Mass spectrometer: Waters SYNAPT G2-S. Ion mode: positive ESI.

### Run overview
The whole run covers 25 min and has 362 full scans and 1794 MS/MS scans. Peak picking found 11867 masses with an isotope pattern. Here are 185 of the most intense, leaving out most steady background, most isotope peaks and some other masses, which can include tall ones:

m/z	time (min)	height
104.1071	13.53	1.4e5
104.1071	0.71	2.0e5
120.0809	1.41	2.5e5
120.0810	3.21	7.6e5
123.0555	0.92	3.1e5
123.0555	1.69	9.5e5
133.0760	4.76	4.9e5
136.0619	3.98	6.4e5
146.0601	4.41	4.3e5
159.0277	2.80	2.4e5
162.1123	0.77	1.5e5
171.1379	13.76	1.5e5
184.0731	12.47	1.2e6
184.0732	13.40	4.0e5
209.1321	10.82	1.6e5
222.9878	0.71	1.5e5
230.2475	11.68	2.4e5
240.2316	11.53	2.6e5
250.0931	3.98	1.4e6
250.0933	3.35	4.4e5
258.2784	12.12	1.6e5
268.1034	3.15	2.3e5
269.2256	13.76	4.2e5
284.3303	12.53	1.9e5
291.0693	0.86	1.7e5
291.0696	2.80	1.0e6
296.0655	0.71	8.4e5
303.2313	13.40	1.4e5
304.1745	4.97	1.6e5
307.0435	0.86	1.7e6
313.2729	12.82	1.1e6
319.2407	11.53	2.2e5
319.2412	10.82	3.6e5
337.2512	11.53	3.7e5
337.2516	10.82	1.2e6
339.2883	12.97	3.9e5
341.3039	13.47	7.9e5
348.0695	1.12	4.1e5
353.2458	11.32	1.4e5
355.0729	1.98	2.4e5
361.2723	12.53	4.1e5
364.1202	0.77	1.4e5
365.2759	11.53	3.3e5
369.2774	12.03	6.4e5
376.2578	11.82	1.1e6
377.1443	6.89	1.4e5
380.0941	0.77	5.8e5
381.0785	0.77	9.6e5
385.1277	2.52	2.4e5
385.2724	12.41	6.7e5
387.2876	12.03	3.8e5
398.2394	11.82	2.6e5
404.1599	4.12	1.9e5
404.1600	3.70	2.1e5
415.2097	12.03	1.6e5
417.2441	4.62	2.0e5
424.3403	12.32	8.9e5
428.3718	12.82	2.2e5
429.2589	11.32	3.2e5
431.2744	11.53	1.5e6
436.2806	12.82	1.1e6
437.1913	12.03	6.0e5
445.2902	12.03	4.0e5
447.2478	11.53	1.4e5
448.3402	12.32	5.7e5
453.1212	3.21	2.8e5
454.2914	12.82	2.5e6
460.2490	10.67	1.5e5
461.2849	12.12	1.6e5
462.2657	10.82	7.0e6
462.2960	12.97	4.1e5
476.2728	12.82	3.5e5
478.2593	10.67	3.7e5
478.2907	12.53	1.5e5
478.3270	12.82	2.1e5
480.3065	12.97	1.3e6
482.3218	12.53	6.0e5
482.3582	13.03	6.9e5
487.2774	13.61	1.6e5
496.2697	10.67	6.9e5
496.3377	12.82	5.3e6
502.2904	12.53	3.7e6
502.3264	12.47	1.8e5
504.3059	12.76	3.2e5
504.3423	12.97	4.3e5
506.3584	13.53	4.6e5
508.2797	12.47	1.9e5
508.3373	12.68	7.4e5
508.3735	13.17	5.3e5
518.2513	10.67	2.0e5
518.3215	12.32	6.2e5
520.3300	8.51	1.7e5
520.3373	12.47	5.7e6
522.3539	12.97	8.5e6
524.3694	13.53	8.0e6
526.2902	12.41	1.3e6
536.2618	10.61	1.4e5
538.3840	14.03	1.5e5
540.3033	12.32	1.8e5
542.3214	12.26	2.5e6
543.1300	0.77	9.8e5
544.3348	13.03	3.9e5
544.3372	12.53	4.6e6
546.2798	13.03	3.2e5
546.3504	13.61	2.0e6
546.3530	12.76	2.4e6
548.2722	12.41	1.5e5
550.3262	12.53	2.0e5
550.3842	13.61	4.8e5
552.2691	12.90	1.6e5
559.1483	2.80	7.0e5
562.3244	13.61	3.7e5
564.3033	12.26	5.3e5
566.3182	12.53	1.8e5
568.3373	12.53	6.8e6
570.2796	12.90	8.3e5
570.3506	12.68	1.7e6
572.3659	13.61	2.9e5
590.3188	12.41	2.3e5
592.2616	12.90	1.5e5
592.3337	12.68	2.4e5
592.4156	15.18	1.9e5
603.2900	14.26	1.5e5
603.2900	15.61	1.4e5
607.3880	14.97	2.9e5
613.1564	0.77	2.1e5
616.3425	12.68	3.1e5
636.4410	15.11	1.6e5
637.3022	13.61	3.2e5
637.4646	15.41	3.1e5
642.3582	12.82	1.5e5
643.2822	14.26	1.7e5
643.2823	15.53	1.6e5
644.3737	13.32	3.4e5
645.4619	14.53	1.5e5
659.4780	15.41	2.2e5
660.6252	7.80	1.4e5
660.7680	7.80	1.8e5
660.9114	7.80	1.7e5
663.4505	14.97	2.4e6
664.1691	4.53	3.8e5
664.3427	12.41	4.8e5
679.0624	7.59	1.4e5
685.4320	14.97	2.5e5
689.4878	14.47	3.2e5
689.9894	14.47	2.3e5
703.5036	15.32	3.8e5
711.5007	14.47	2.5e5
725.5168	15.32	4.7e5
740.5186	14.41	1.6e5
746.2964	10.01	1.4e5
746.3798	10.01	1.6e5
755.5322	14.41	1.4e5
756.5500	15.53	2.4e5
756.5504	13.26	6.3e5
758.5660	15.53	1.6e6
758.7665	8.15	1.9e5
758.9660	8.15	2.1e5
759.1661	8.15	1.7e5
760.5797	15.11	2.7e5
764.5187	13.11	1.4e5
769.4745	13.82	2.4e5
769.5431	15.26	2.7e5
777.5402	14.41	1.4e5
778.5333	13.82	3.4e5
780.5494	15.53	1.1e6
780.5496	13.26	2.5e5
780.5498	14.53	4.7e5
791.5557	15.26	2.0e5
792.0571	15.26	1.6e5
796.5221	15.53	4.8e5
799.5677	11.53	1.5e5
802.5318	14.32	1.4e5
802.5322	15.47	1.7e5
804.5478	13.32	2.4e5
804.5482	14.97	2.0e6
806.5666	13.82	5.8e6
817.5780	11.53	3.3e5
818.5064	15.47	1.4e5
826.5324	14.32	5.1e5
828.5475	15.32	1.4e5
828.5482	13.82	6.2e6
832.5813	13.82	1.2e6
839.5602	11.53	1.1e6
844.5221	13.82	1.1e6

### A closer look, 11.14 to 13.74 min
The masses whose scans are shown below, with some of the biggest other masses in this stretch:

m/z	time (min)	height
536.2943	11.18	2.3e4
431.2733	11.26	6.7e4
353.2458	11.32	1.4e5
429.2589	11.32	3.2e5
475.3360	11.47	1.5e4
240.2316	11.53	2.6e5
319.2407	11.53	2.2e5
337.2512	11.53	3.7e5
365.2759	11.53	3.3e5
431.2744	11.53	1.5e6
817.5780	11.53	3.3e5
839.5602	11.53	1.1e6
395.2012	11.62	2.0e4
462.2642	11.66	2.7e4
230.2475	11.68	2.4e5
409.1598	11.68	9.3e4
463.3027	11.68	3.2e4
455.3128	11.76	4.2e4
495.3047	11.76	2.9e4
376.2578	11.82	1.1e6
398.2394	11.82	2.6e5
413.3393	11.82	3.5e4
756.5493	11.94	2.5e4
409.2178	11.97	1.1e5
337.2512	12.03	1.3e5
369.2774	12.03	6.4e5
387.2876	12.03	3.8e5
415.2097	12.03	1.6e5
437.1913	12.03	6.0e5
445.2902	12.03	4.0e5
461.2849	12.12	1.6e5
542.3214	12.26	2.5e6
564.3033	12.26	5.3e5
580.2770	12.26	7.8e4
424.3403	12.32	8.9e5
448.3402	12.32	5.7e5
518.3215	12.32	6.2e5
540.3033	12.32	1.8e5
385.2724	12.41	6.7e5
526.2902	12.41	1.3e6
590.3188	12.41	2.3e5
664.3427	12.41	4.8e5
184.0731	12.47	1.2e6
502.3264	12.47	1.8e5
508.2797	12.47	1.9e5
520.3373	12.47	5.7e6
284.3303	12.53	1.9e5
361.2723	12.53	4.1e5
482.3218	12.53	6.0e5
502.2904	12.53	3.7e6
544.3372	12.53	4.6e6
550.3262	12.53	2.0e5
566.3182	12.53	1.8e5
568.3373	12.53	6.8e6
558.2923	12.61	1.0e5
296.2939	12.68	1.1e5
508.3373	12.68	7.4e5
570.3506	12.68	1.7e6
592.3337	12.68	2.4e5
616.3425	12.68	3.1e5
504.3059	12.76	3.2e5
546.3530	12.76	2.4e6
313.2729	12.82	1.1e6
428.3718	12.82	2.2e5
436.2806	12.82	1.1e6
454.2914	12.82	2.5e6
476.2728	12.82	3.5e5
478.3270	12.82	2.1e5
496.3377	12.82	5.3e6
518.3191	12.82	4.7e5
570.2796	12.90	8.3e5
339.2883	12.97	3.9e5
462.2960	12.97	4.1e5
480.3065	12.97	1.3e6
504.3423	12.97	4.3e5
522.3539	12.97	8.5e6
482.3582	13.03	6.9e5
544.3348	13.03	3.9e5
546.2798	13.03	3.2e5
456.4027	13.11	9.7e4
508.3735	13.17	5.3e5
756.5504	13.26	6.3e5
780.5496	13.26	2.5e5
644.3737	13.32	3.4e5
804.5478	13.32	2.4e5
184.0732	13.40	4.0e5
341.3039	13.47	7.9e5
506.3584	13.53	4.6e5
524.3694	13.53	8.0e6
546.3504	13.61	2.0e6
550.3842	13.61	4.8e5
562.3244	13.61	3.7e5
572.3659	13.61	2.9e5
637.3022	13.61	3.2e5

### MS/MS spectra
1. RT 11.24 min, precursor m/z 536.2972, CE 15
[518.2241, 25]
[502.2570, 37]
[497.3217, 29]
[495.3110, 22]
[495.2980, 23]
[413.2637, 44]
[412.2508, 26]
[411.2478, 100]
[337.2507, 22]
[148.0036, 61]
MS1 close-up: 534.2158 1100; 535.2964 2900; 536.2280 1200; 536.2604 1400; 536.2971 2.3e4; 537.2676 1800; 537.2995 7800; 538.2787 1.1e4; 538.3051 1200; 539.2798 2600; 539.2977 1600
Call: Not annotated.

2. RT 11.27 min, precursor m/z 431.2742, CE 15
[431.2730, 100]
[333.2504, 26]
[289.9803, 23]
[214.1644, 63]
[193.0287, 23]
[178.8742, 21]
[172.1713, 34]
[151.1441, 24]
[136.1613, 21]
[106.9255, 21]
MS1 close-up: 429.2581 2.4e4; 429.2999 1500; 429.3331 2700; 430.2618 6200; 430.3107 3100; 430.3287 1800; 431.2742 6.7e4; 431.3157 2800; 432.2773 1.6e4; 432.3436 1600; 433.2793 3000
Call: No annotation.

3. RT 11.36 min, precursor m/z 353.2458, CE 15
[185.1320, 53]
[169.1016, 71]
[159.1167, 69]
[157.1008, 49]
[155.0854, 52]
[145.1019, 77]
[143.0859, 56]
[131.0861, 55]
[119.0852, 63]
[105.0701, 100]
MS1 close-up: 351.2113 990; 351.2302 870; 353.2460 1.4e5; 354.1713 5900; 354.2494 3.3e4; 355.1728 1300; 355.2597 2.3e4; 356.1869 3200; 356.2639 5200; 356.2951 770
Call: Composition C24H33O2+; not identified further. Estimated probability 0.95.
Assigned peaks:
105.0701 = C8H9+
119.0852 = C9H11+
131.0861 = C10H11+
143.0859 = C11H11+
145.1019 = C11H13+
155.0854 = C12H11+
157.1008 = C12H13+
159.1167 = C12H15+
169.1016 = C13H13+
185.1320 = C14H17+

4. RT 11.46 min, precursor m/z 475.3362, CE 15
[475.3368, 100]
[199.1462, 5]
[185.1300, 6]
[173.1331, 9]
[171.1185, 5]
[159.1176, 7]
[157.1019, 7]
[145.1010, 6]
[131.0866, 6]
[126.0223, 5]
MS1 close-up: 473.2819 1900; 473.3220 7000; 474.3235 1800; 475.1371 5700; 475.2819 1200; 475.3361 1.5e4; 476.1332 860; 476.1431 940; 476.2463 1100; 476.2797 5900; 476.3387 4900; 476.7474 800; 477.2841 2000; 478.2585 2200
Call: Low-mass fragments fit 173.1331 C13H17+, 159.1176 C12H15+, 157.1019 C12H13+, 145.1010 C11H13+.

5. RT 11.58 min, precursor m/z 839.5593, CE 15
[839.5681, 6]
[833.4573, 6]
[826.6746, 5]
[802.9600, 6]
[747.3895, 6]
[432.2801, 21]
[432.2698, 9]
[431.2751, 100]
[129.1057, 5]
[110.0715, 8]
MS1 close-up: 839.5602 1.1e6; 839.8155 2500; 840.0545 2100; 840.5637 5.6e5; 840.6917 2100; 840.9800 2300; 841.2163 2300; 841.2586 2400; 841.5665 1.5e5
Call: Composition C48H80NaO10+; not identified further. This scan alone may not settle the call. Estimated probability 0.98.
Assigned peaks:
431.2751 = C33H35+
839.5681 = C48H80NaO10+ precursor

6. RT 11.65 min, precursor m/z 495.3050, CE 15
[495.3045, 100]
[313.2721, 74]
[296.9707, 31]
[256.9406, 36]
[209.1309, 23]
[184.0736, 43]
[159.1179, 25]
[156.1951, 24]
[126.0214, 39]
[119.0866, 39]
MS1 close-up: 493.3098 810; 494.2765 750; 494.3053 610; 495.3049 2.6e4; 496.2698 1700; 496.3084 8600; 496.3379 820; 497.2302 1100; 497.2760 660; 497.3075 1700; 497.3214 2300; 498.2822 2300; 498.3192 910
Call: Low-mass fragments fit 159.1179 C12H15+.

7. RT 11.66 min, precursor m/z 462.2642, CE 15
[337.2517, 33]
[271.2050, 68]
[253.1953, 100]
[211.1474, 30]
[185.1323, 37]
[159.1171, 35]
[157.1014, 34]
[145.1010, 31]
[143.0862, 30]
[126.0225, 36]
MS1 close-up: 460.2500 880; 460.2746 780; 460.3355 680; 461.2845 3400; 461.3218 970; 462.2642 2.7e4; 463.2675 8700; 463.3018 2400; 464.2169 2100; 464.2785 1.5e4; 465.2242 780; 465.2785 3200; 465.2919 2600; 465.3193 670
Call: Precursor ion composition C26H40NO4S+; no structure assigned.
Assigned peaks:
126.0225 = C2H8NO3S+
143.0862 = C11H11+
145.1010 = C11H13+
157.1014 = C12H13+
159.1171 = C12H15+
185.1323 = C14H17+
253.1953 = C19H25+
271.2050 = C19H27O+
337.2517 = C24H33O+

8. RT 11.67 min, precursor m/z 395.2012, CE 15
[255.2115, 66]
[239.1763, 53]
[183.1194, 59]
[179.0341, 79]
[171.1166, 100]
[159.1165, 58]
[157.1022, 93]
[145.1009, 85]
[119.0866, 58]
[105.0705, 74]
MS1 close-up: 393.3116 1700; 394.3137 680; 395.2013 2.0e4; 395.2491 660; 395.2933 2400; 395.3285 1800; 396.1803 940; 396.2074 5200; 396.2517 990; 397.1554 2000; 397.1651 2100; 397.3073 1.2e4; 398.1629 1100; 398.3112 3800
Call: Tentative composition C22H29F2O4+. Estimated probability 0.59.
Structure candidates for C22H30F2O5 [M+H-H2O]+, most likely first:
16(R)-AFP 07 (free acid), CCC#CCC(C)C(O)C=CC1C(O)CC2OC(=CCCCC(=O)O)C(F)(F)C21: 0.47
none of these: 0.53
Assigned peaks:
145.1009 = C11H13+
159.1165 = C12H15+
171.1166 = C13H15+
179.0341 = C9H7O4+
183.1194 = C8H17F2O2+

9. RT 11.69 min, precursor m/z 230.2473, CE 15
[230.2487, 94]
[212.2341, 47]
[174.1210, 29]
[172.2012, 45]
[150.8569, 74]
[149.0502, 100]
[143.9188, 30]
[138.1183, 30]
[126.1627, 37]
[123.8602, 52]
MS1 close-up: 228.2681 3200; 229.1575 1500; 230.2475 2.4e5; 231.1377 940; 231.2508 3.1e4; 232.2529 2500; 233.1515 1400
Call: Tentative composition C14H32NO+. This scan alone may not settle the call. Much of the strong signal is not assigned to this ion.

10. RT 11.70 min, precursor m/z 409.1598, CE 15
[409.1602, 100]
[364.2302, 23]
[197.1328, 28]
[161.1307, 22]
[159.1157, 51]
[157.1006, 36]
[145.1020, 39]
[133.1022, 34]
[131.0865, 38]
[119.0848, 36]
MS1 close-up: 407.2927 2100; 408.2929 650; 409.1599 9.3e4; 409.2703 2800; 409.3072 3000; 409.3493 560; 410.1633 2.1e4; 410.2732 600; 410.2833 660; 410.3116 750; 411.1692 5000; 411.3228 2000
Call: Low-mass fragments fit 145.1020 C11H13+, 133.1022 C10H13+, 131.0865 C10H11+.

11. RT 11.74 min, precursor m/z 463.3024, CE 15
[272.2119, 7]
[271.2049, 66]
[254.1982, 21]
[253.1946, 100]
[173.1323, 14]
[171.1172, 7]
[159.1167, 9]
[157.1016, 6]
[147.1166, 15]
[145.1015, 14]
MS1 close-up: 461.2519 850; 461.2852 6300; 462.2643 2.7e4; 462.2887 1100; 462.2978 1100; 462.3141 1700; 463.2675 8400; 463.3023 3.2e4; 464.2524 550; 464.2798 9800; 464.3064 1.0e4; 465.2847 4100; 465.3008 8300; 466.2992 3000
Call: Tentative composition C27H43O6+. Estimated probability 0.64.
Assigned peaks:
145.1015 = C11H13+
147.1166 = C11H15+
157.1016 = C12H13+
159.1167 = C12H15+
171.1172 = C13H15+
173.1323 = C13H17+
253.1946 = C19H25+
271.2049 = C19H27O+

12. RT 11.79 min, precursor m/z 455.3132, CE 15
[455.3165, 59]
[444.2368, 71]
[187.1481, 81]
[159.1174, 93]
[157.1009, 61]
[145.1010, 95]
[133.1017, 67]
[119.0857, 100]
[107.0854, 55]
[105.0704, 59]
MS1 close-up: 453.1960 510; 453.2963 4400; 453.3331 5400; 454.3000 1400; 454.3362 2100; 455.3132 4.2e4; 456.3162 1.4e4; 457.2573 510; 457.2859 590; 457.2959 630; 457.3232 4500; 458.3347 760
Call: Composition C29H43O4+; not identified further. Estimated probability 1.00.
Assigned peaks:
105.0704 = C8H9+
107.0854 = C8H11+
119.0857 = C9H11+
133.1017 = C10H13+
145.1010 = C11H13+
157.1009 = C12H13+
159.1174 = C12H15+
187.1481 = C14H19+
455.3165 = C29H43O4+ precursor

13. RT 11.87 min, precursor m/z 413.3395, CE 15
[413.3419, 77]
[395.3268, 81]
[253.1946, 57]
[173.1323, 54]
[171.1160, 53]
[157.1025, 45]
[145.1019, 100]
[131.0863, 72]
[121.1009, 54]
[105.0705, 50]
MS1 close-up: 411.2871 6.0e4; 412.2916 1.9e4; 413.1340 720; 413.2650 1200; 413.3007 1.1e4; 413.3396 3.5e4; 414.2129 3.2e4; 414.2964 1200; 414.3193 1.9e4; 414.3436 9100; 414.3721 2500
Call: Composition C28H45O2+; not identified further. Estimated probability 1.00. Class: Steroids and steroid derivatives.
Assigned peaks:
105.0705 = C8H9+
121.1009 = C9H13+
131.0863 = C10H11+
145.1019 = C11H13+
173.1323 = C13H17+
253.1946 = C19H25+
413.3419 = C28H45O2+ precursor

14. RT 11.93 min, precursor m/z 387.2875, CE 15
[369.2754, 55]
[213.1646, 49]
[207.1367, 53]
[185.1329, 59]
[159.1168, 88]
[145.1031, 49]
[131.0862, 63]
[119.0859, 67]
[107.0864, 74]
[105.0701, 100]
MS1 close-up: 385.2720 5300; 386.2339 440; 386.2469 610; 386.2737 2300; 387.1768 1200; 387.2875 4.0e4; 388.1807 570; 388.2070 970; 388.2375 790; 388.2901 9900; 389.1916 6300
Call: Ranked ion formulas (unconfirmed): C25H39O3+, score 0.91. Under C25H39O3+: assigned ions: 213.1646 C16H21+, 185.1329 C14H17+, 159.1168 C12H15+, 131.0862 C10H11+, 119.0859 C9H11+, 107.0864 C8H11+, 105.0701 C8H9+.

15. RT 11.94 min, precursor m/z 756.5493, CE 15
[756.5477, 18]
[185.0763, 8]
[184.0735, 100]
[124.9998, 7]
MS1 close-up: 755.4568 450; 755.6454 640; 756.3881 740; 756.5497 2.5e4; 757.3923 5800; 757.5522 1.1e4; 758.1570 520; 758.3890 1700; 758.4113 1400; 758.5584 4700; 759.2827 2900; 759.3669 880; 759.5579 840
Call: PC 34:3, C42H78NO8P, [M+H]+; phosphatidylcholine by its class-specific fragments.
Assigned peaks:
124.9998 = C2H6O4P+
184.0735 = C5H15NO4P+
756.5477 = C42H79NO8P+ precursor

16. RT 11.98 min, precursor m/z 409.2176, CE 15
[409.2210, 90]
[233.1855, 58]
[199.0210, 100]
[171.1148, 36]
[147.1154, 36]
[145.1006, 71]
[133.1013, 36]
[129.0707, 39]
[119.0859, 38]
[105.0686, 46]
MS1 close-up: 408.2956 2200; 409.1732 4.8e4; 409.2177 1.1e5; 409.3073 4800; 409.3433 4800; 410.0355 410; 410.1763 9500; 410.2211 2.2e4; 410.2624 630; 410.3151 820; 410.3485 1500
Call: Tentative composition C20H34NaO7+. This scan alone may not settle the call. Estimated probability 0.71.
Assigned peaks:
119.0859 = C9H11+
129.0707 = C10H9+
133.1013 = C10H13+
145.1006 = C11H13+
199.0210 = C6H8NaO6+
409.2210 = C20H34NaO7+ precursor

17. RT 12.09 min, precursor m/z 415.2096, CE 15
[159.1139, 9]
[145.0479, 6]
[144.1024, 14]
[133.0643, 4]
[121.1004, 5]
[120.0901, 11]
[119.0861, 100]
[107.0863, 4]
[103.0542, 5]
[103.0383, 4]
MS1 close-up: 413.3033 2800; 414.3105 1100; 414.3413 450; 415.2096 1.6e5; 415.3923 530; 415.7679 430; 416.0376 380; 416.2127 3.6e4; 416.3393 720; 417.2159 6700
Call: Composition C24H31O6+; not identified further. Estimated probability 0.90.
Assigned peaks:
103.0383 = C4H7O3+
103.0542 = C8H7+
107.0863 = C8H11+
119.0861 = C9H11+
121.1004 = C9H13+
133.0643 = C9H9O+

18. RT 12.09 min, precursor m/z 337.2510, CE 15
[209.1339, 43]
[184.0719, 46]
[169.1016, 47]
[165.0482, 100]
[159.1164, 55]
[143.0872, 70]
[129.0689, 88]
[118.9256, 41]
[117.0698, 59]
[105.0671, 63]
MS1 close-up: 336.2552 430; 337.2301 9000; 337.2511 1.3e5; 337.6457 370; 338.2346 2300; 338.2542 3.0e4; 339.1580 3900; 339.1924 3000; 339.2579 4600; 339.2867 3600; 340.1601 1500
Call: Low-mass fragments fit 169.1016 C13H13+, 159.1164 C12H15+, 117.0698 C9H9+.

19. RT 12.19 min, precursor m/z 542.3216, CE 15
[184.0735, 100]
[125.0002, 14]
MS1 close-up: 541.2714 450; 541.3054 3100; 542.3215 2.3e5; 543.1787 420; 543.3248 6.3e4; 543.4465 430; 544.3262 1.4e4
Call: Likely the lipid LPC 20:5 (C28H48NO7P, [M+H]+). Estimated probability 0.84.
Assigned peaks:
125.0002 = C2H6O4P+
184.0735 = C5H15NO4P+

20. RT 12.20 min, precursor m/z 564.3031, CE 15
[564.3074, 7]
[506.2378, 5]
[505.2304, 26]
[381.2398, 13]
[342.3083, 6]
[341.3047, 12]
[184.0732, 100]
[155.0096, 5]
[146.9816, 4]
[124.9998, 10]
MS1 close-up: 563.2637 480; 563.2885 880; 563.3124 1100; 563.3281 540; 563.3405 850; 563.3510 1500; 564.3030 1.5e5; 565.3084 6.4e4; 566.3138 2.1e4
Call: Elutes with scan 19, and together they fit one molecule, C28H48NO7P, as [M+H]+ there and [M+Na]+ here. So this ion is probably C28H48NNaO7P+.
Assigned peaks:
146.9816 = C2H5NaO4P+
341.3047 = C21H41O3+
564.3074 = C28H48NNaO7P+ precursor

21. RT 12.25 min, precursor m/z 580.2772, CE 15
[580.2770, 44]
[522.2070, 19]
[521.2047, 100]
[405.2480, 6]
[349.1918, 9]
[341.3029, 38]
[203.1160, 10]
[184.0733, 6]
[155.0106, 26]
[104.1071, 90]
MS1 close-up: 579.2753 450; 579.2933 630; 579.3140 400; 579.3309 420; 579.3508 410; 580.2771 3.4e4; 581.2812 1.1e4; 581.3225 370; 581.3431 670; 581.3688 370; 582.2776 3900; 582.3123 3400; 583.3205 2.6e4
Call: Elutes with scan 19, and together they fit one molecule, C28H48NO7P, as [M+H]+ there and [M+K]+ here. That would make the ion C28H48KNO7P+.

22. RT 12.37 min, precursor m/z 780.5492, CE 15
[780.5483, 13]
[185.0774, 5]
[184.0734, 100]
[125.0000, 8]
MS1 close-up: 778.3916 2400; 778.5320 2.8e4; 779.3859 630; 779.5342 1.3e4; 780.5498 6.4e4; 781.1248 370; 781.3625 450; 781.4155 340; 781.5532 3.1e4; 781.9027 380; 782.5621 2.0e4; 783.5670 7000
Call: Ion C44H79NO8P+, likely [M+H]+ of C44H78NO8P; structure open. Estimated probability 0.99. Class: Glycerophospholipids.
Assigned peaks:
125.0000 = C2H6O4P+
184.0734 = C5H15NO4P+
780.5483 = C44H79NO8P+ precursor

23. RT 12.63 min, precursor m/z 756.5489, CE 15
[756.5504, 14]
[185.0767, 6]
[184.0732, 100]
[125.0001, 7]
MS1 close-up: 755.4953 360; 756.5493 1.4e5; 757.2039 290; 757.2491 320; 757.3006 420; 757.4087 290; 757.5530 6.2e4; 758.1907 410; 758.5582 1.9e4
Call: Ion C42H79NO8P+, likely [M+H]+ of C42H78NO8P; structure open. Estimated probability 0.98. Class: Glycerophospholipids.
Assigned peaks:
125.0001 = C2H6O4P+
184.0732 = C5H15NO4P+
756.5504 = C42H79NO8P+ precursor

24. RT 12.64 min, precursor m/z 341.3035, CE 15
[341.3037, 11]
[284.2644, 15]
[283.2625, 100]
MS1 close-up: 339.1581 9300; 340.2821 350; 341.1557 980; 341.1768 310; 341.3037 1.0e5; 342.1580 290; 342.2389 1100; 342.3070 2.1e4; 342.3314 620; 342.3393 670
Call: Composition C21H41O3+; not identified further. Estimated probability 0.96.
Assigned peaks:
283.2625 = C18H35O2+ (C3H6O lost)
341.3037 = C21H41O3+ precursor

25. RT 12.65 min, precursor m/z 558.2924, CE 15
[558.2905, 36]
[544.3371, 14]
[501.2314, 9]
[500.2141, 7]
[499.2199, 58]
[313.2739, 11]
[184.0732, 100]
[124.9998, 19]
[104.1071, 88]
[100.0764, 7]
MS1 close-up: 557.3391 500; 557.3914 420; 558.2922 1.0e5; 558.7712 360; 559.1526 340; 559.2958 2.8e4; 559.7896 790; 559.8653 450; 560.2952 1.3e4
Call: Tentatively the lipid LPC 18:2 (C26H50NO7P, [M+K]+). This ion alone may not settle the call. Estimated probability 0.63.
Assigned peaks:
100.0764 = C5H10NO+
104.1071 = C5H14NO+
313.2739 = C19H37O3+
558.2905 = C26H50KNO7P+ precursor

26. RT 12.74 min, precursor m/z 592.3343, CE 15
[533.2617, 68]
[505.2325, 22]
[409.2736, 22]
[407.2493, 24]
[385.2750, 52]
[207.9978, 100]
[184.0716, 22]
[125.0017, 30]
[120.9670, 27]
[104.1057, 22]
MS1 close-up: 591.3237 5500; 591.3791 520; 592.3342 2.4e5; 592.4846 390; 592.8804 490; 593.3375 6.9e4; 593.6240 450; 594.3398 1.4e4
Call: Tentatively the lipid LPC 22:5 (C30H52NO7P, [M+Na]+). This ion alone may not settle the call. Estimated probability 0.67.
Assigned peaks:
207.9978 = C3H8NNaO6P+
385.2750 = C25H37O3+
505.2325 = C25H39NaO7P+ (C5H13N lost)

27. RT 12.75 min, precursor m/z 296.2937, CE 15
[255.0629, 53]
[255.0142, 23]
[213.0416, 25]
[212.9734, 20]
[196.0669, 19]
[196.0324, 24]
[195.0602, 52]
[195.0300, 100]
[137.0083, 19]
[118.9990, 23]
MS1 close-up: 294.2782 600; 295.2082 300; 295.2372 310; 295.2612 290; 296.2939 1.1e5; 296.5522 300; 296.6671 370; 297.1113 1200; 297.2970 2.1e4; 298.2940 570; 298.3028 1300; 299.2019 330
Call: No confident match or formula.

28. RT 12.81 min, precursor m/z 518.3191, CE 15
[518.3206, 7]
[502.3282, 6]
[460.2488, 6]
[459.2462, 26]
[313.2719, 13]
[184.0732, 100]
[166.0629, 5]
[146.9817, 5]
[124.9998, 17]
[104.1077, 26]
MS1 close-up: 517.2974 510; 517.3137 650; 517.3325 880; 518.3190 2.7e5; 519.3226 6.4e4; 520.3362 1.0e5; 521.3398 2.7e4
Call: Composition C24H50NNaO7P+; not identified further. Estimated probability 1.00. Class: Glycerophospholipids.
Assigned peaks:
104.1077 = C5H14NO+
146.9817 = C2H5NaO4P+
518.3206 = C24H50NNaO7P+ precursor

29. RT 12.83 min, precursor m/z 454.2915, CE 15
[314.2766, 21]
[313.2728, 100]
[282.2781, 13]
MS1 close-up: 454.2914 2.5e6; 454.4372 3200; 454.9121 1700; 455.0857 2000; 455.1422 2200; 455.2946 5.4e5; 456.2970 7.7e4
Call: Level 3: LPE 16:0 | C21H44NO7P | [M+H]+. The spectrum gives chain length, not branching or attachment site.
Assigned peaks:
313.2728 = C19H37O3+

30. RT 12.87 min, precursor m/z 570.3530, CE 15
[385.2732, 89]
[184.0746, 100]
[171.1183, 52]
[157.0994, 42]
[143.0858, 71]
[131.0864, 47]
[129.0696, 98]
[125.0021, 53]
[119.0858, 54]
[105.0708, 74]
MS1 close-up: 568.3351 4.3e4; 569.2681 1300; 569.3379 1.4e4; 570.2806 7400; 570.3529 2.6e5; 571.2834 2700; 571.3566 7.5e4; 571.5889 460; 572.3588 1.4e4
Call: Elutes with scan 26, and the two masses fit one molecule, C30H52NO7P, as [M+Na]+ there and [M+H]+ here. [M+H]+ of LPC 22:5, C30H52NO7P (rule-based lipid annotation). The chain is known only by its carbons and double bonds.
Assigned peaks:
105.0708 = C8H9+
119.0858 = C9H11+
129.0696 = C10H9+
131.0864 = C10H11+
143.0858 = C11H11+
184.0746 = C5H15NO4P+

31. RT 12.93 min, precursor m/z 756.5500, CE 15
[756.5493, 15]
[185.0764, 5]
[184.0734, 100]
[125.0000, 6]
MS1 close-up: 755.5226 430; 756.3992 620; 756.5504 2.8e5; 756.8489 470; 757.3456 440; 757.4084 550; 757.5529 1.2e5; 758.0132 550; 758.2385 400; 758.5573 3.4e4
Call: Ion C42H79NO8P+, likely [M+H]+ of C42H78NO8P; structure open. Estimated probability 0.98. Class: Glycerophospholipids.
Assigned peaks:
125.0000 = C2H6O4P+
184.0734 = C5H15NO4P+
756.5493 = C42H79NO8P+ precursor

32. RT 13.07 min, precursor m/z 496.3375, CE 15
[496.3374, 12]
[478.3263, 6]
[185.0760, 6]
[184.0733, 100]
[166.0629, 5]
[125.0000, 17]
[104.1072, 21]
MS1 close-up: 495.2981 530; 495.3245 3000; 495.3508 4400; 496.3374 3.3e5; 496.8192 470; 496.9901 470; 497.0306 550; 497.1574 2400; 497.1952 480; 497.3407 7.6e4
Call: lysophosphatidylcholine; LPC 16:0; C24H50NO7P; [M+H]+. Branching and the place of the chain on the backbone are not determined.
Assigned peaks:
104.1072 = C5H14NO+
125.0000 = C2H6O4P+
166.0629 = C5H13NO3P+
184.0733 = C5H15NO4P+
496.3374 = C24H51NO7P+ precursor

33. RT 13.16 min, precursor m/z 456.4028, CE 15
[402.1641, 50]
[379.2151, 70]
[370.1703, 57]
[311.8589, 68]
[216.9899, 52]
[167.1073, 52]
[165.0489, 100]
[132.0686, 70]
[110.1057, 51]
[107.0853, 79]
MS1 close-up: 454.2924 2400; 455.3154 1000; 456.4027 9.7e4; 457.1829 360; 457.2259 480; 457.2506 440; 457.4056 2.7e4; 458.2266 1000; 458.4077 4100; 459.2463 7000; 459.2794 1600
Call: Low-mass fragments fit 107.0853 C8H11+.

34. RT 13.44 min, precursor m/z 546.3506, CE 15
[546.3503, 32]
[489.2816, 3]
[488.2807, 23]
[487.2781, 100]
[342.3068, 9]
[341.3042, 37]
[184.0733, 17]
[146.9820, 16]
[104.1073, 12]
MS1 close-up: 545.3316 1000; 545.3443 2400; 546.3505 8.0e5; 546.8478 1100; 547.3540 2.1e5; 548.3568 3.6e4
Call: [M+Na]+ of C26H54NO7P. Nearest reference: LPC 18:0; the fit is partial. Compound class: lysophosphatidylcholine.
Assigned peaks:
104.1073 = C5H14NO+
146.9820 = C2H5NaO4P+
341.3042 = C21H41O3+
487.2781 = C23H45NaO7P+ (C3H9N lost)
546.3503 = C26H54NNaO7P+ precursor

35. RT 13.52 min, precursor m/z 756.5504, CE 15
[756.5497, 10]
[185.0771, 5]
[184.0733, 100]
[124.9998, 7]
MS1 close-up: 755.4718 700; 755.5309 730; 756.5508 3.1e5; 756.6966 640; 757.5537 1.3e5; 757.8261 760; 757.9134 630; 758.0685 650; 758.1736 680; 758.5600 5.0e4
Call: Ion C42H79NO8P+, likely [M+H]+ of C42H78NO8P; structure open. Estimated probability 0.98. Class: Glycerophospholipids.
Assigned peaks:
124.9998 = C2H6O4P+
184.0733 = C5H15NO4P+
756.5497 = C42H79NO8P+ precursor

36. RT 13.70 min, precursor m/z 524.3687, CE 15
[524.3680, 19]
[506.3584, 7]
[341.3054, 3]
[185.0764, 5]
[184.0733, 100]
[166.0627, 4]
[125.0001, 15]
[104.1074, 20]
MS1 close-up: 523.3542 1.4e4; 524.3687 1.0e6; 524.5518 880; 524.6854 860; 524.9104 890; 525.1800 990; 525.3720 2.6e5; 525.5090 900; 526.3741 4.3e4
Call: This mass peaks at the same time as that of scan 34, and together they fit one molecule, C26H54NO7P, as [M+Na]+ there and [M+H]+ here. [M+H]+ of LPC 18:0, C26H54NO7P (rule-based lipid annotation).
Assigned peaks:
104.1074 = C5H14NO+
125.0001 = C2H6O4P+
184.0733 = C5H15NO4P+
524.3680 = C26H55NO7P+ precursor

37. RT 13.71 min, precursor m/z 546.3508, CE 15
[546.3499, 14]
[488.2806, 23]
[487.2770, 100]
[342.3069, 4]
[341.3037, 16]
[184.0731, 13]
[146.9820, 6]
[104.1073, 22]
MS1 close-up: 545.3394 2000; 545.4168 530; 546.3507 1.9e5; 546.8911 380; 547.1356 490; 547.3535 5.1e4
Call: Composition C26H54NNaO7P+; not identified further. This ion alone may not settle the call.

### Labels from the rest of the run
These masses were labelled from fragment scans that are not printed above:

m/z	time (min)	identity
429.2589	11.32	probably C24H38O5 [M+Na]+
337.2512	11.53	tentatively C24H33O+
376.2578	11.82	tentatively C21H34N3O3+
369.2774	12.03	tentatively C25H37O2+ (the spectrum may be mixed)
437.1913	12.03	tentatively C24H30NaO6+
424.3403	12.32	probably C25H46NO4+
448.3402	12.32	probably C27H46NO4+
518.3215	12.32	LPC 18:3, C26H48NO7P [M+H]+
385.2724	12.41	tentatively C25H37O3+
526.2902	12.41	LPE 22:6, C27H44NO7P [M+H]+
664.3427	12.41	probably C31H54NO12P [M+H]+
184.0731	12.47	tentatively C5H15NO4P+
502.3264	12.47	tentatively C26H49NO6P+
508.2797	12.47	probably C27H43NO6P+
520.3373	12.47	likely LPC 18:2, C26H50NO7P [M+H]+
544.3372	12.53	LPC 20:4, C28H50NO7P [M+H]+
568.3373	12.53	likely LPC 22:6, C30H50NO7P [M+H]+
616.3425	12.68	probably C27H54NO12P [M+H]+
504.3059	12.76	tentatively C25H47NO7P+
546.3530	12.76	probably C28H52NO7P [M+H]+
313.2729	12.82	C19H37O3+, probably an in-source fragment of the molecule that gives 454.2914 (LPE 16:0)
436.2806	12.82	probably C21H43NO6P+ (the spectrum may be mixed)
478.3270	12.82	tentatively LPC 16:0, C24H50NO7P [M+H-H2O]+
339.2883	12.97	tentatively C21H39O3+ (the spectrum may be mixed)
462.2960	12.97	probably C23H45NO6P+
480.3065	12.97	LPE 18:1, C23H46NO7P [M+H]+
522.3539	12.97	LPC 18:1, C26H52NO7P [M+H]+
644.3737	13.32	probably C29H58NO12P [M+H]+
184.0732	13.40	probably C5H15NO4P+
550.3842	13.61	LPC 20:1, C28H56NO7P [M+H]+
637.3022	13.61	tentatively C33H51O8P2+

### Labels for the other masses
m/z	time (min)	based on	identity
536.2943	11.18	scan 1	unassigned
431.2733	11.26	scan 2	unassigned
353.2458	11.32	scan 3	C24H33O2+
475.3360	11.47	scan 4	unassigned
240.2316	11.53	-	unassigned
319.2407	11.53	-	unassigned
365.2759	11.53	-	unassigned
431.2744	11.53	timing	probably an in-source fragment of the molecule that gives 839.5602 (C48H80NaO10+)
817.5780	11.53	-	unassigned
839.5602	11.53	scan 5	probably C48H80NaO10+
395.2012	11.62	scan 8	tentatively C22H29F2O4+
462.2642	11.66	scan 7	C26H40NO4S+
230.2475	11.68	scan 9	tentatively C14H32NO+ (the spectrum may be mixed)
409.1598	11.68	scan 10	unassigned
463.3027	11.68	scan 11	tentatively C27H43O6+
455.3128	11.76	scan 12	C29H43O4+
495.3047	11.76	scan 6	unassigned
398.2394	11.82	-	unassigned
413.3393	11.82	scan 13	C28H45O2+
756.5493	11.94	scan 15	PC 34:3, C42H78NO8P [M+H]+
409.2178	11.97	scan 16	tentatively C20H34NaO7+
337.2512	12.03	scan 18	unassigned
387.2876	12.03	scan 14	unassigned
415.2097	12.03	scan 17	C24H31O6+
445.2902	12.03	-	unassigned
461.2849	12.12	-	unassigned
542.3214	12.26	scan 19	likely LPC 20:5, C28H48NO7P [M+H]+
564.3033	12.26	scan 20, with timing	probably [M+Na]+ of the molecule that gives 542.3214 (likely LPC 20:5)
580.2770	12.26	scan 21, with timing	probably [M+K]+ of the molecule that gives 542.3214 (likely LPC 20:5)
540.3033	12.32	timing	probably [M+Na]+ of the molecule that gives 518.3215 (LPC 18:3)
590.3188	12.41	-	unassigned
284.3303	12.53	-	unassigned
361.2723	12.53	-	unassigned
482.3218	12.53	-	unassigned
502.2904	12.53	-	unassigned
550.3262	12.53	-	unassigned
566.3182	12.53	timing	probably [M+Na]+ of the molecule that gives 544.3372 (LPC 20:4)
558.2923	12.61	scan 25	tentatively LPC 18:2, C26H50NO7P [M+K]+
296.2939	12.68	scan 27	unassigned
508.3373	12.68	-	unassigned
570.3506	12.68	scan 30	LPC 22:5, C30H52NO7P [M+H]+
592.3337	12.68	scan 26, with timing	probably [M+Na]+ of the molecule that gives 570.3506 (LPC 22:5)
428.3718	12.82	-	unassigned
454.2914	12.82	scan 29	LPE 16:0, C21H44NO7P [M+H]+
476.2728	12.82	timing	probably [M+Na]+ of the molecule that gives 454.2914 (LPE 16:0)
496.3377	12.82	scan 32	LPC 16:0, C24H50NO7P [M+H]+
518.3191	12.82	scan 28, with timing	probably [M+Na]+ of the molecule that gives 496.3377 (LPC 16:0)
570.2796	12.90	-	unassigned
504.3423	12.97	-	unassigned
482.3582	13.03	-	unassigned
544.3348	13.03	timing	probably [M+Na]+ of the molecule that gives 522.3539 (LPC 18:1)
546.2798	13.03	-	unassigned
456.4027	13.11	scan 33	unassigned
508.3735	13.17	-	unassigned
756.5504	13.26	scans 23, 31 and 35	probably C42H78NO8P [M+H]+
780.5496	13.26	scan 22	probably C44H78NO8P [M+H]+
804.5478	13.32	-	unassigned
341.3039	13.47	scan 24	C21H41O3+
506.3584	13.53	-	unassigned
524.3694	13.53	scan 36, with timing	probably [M+H]+ of the molecule that gives 546.3504 (tentatively LPC 18:0 or an isomer)
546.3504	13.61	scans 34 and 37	tentatively LPC 18:0 or an isomer, C26H54NO7P [M+Na]+
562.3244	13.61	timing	probably [M+K]+ of the molecule that gives 546.3504 (tentatively LPC 18:0 or an isomer)
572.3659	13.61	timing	probably [M+Na]+ of the molecule that gives 550.3842 (LPC 20:1)

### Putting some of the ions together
- At 12.26 min, 3 masses probably come from one molecule, likely LPC 20:5 (C28H48NO7P): 542.3214 [M+H]+, 564.3033 [M+Na]+ and 580.2770 [M+K]+.
- At 12.32 min, 2 masses probably come from one molecule, LPC 18:3 (C26H48NO7P): 518.3215 [M+H]+ and 540.3033 [M+Na]+.
- At 12.53 min, 2 masses probably come from one molecule, LPC 20:4 (C28H50NO7P): 544.3372 [M+H]+ and 566.3182 [M+Na]+.
- At 12.68 min, 2 masses probably come from one molecule, LPC 22:5 (C30H52NO7P): 570.3506 [M+H]+ and 592.3337 [M+Na]+.
- At 12.82 min, 2 masses probably come from one molecule, LPC 16:0 (C24H50NO7P): 496.3377 [M+H]+ and 518.3191 [M+Na]+.
- At 12.82 min, 3 masses probably come from one molecule, LPE 16:0 (C21H44NO7P): 454.2914 [M+H]+, 476.2728 [M+Na]+ and 313.2729 fragment.
- At 12.97 min, 2 masses probably come from one molecule, LPC 18:1 (C26H52NO7P): 522.3539 [M+H]+ and 544.3348 [M+Na]+.
- At 13.61 min, 2 masses probably come from one molecule, LPC 20:1 (C28H56NO7P): 550.3842 [M+H]+ and 572.3659 [M+Na]+.
- At 13.61 min, 3 masses probably come from one molecule, tentatively LPC 18:0 or an isomer (C26H54NO7P): 546.3504 [M+Na]+, 524.3694 [M+H]+ and 562.3244 [M+K]+.